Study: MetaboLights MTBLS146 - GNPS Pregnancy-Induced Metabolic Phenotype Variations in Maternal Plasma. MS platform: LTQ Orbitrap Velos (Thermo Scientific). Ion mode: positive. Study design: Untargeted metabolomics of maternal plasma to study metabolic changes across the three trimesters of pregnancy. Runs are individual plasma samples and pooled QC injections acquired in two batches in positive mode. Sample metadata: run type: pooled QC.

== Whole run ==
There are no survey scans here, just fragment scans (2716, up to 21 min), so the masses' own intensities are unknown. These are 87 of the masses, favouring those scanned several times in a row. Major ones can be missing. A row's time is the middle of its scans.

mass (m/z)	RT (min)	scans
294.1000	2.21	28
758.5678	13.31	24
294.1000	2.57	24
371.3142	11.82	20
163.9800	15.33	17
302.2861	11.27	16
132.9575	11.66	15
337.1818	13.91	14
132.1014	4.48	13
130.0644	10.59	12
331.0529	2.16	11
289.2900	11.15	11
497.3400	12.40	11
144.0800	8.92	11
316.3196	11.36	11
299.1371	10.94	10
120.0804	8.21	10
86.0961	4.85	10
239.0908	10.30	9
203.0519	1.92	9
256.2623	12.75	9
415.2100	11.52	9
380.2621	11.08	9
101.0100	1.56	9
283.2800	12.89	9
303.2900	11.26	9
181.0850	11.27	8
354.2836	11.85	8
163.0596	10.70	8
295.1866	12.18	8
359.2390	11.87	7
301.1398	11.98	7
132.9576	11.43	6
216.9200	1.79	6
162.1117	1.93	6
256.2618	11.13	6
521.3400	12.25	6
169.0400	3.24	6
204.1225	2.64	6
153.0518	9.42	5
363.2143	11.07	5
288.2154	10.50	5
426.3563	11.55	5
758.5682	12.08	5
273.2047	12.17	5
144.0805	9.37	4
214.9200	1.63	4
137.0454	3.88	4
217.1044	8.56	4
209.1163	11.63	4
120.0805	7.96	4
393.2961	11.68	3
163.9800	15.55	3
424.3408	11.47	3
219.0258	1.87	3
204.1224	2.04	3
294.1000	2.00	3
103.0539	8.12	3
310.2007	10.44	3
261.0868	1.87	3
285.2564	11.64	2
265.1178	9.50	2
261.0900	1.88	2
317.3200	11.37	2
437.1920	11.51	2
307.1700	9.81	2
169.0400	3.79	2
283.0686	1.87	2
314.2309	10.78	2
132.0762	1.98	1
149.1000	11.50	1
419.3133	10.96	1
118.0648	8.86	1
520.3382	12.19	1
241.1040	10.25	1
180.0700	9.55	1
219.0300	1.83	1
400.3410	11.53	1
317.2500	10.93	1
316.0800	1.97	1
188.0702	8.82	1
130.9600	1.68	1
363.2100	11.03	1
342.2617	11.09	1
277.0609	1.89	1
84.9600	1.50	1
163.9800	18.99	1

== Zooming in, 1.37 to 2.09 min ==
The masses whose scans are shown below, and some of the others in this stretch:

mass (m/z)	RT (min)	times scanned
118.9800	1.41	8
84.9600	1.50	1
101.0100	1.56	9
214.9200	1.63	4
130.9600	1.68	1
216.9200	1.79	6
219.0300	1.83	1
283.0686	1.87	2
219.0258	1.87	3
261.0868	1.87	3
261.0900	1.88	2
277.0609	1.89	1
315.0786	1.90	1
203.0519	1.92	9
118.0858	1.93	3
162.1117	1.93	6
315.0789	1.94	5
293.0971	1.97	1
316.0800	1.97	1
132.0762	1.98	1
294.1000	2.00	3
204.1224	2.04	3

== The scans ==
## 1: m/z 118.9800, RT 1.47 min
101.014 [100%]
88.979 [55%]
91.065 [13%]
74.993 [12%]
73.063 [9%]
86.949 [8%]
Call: Reads as inorganic or metal-containing ion. A better scan would help confirm this.

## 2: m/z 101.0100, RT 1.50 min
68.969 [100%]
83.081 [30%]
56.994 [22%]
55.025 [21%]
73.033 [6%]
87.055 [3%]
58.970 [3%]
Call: Reads as inorganic or metal-containing ion. A better scan would help confirm this.

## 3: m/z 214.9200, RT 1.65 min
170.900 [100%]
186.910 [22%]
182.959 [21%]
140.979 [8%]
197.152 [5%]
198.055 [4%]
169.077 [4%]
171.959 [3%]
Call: Reads as inorganic or metal-containing ion.

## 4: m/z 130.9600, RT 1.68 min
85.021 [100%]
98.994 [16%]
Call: Reads as inorganic or metal-containing ion. A better scan would help confirm this.

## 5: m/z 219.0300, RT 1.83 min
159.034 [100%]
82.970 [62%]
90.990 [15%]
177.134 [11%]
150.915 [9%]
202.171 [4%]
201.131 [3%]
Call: Reads as inorganic or metal-containing ion. A better scan would help confirm this.

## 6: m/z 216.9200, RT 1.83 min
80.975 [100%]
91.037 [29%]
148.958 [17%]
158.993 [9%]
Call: Reads as inorganic or metal-containing ion.

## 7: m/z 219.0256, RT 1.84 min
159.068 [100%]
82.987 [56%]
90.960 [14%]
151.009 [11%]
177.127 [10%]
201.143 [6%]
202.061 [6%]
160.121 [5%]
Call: Reads as inorganic or metal-containing ion. A better scan would help confirm this.

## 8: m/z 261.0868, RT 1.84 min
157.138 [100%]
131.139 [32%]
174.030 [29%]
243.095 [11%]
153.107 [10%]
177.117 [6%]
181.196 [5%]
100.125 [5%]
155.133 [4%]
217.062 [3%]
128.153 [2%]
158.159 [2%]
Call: Ion formula C8H18N2NaO4S+; adduct and structure open. A better scan would help confirm this. Some main peaks are unassigned, so the spectrum may be mixed.

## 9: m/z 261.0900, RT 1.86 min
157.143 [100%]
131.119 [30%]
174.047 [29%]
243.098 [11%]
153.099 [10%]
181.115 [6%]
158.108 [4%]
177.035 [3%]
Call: Tentative composition C8H18N2NaO4S+. A better scan would help confirm this. Some main peaks are unassigned, so the spectrum may be mixed.

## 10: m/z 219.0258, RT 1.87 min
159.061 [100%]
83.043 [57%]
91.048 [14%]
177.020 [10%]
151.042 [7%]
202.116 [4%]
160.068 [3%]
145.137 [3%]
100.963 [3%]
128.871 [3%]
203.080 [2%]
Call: Reads as inorganic or metal-containing ion. A better scan would help confirm this.

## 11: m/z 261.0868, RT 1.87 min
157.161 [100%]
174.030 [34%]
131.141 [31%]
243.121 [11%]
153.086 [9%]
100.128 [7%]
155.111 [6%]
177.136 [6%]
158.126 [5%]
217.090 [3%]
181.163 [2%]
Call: Ion formula C8H18N2NaO4S+; adduct and structure open. A better scan would help confirm this. Some main peaks are unassigned, so the spectrum may be mixed.

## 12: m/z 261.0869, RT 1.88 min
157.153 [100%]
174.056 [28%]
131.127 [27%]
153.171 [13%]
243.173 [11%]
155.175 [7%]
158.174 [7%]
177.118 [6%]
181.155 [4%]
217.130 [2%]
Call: Ion formula C8H18N2NaO4S+; adduct and structure open. A better scan would help confirm this. Some main peaks are unassigned, so the spectrum may be mixed.

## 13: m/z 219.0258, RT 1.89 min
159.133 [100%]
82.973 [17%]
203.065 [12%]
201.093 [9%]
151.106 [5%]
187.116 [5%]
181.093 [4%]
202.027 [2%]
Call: Reads as inorganic or metal-containing ion. A better scan would help confirm this.

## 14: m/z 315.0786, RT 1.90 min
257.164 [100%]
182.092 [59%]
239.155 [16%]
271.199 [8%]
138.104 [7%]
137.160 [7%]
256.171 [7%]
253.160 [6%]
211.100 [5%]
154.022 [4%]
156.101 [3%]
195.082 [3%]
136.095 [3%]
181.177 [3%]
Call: Tentative composition C10H16N2NaO8+. A better scan would help confirm this. Some main peaks are unassigned, so the spectrum may be mixed.

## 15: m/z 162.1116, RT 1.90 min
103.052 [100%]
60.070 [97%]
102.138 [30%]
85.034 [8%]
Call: Tentative composition C7H16NO3+. A better scan would help confirm this. Some main peaks are unassigned, so the spectrum may be mixed.

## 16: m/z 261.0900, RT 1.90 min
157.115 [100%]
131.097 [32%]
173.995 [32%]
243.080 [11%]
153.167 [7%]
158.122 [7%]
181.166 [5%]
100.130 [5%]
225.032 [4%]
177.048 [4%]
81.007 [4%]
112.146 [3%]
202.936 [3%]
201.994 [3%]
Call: Ion formula C8H18N2NaO4S+; adduct and structure open. A better scan would help confirm this.

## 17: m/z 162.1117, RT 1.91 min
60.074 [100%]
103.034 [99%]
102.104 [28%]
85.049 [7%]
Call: Tentative composition C7H16NO3+. A better scan would help confirm this. Some main peaks are unassigned, so the spectrum may be mixed.

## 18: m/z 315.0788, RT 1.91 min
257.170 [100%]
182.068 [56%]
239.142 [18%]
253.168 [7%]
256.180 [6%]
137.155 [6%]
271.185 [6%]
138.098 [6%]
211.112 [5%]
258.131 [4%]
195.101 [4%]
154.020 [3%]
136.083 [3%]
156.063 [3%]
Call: Tentative composition C10H16N2NaO8+. A better scan would help confirm this. Some main peaks are unassigned, so the spectrum may be mixed.

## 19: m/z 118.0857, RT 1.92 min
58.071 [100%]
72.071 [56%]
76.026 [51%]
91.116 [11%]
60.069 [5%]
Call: Tentative composition C5H12NO2+. A better scan would help confirm this. Some main peaks are unassigned, so the spectrum may be mixed.

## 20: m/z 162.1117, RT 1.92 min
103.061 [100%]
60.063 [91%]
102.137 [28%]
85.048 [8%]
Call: Tentative composition C7H16NO3+. A better scan would help confirm this. Some main peaks are unassigned, so the spectrum may be mixed.

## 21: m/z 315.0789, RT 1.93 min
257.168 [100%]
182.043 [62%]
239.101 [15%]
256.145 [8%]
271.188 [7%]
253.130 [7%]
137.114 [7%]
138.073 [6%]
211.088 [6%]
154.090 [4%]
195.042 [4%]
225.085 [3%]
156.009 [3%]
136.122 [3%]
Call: Ion formula C10H16N2NaO8+; adduct and structure open. A better scan would help confirm this. Some main peaks are unassigned, so the spectrum may be mixed.

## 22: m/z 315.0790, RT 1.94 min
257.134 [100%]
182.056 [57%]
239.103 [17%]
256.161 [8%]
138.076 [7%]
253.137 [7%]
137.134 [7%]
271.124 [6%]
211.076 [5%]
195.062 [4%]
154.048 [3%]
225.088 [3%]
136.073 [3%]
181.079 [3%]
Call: Ion formula C10H16N2NaO8+; adduct and structure open. A better scan would help confirm this. Some main peaks are unassigned, so the spectrum may be mixed.

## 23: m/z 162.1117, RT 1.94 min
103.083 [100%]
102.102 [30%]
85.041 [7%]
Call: Tentative composition C7H16NO3+. A better scan would help confirm this. Some main peaks are unassigned, so the spectrum may be mixed.

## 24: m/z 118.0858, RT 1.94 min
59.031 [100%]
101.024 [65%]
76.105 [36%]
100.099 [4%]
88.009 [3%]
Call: Tentative composition C5H12NO2+. A better scan would help confirm this. Some main peaks are unassigned, so the spectrum may be mixed.

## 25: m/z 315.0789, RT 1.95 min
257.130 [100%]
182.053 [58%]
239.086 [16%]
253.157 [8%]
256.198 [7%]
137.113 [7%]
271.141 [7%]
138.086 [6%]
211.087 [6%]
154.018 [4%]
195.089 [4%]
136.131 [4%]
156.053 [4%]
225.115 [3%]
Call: Ion formula C10H16N2NaO8+; adduct and structure open. A better scan would help confirm this. Some main peaks are unassigned, so the spectrum may be mixed.

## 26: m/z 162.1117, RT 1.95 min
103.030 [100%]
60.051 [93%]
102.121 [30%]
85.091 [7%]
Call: Tentative composition C7H16NO3+. A better scan would help confirm this. Some main peaks are unassigned, so the spectrum may be mixed.

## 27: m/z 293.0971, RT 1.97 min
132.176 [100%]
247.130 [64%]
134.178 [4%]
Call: Ion formula C10H17N2O8+; adduct and structure open. A better scan would help confirm this. Some main peaks are unassigned, so the spectrum may be mixed.

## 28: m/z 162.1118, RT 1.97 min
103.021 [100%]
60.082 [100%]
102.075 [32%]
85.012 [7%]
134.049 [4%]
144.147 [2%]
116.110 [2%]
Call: Tentative composition C7H16NO3+. Some main peaks are unassigned, so the spectrum may be mixed.

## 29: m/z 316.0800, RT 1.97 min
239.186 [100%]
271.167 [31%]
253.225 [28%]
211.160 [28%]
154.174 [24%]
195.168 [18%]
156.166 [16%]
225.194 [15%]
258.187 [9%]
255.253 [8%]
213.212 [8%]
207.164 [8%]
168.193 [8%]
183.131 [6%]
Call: Tentative composition C10H16N2NaO8+. The selected precursor is its M+1 isotope peak.

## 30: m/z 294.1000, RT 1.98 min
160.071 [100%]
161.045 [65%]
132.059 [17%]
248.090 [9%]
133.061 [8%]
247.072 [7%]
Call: [M+H]+ of C10H16N2O8; best candidate, uncertain: EDTA, O=C(O)CN(CCN(CC(=O)O)CC(=O)O)CC(=O)O. The selected precursor is its M+1 isotope peak.

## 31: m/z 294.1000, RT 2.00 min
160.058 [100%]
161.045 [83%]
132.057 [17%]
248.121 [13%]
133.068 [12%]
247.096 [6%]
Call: Tentative composition C10H17N2O8+. The selected precursor is its M+1 isotope peak.

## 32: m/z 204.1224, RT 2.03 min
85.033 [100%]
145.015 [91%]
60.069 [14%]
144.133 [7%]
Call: Ion formula C9H18NO4+; adduct and structure open. A better scan would help confirm this. Some main peaks are unassigned, so the spectrum may be mixed.

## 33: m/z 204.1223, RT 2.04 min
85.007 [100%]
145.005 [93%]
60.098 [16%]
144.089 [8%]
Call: Ion formula C9H18NO4+; adduct and structure open. A better scan would help confirm this. Some main peaks are unassigned, so the spectrum may be mixed.

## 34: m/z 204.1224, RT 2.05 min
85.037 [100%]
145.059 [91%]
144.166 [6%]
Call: Ion formula C9H18NO4+; adduct and structure open. A better scan would help confirm this.

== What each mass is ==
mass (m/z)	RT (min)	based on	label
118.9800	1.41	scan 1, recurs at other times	probably an inorganic or metal-containing ion (perhaps background, or a peak's tail)
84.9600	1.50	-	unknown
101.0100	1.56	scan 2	probably an inorganic or metal-containing ion
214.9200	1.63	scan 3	probably an inorganic or metal-containing ion
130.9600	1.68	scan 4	probably an inorganic or metal-containing ion
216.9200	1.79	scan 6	probably an inorganic or metal-containing ion
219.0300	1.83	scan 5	probably an inorganic or metal-containing ion
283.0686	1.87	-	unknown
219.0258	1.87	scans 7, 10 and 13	probably an inorganic or metal-containing ion
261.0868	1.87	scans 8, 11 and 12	probably C8H18N2NaO4S+ (the spectrum may be mixed)
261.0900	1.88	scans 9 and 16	tentatively C8H18N2NaO4S+ (the spectrum may be mixed)
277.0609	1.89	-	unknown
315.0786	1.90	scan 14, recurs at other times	tentatively C10H16N2NaO8+ (the spectrum may be mixed) (perhaps background, or a peak's tail)
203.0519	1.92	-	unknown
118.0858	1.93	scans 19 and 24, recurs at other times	tentatively C5H12NO2+ (the spectrum may be mixed) (perhaps background, or a peak's tail)
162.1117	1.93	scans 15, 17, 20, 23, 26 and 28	tentatively C7H16NO3+ (the spectrum may be mixed)
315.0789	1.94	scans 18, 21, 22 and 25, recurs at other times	tentatively C10H16N2NaO8+ (the spectrum may be mixed) (perhaps background, or a peak's tail)
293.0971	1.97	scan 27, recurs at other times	probably C10H17N2O8+ (the spectrum may be mixed) (perhaps background, or a peak's tail)
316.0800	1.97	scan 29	perhaps an isotope peak of C10H16N2NaO8+
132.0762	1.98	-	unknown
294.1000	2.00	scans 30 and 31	perhaps an isotope peak of C10H17N2O8+
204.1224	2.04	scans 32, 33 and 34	probably C9H18NO4+ (the spectrum may be mixed)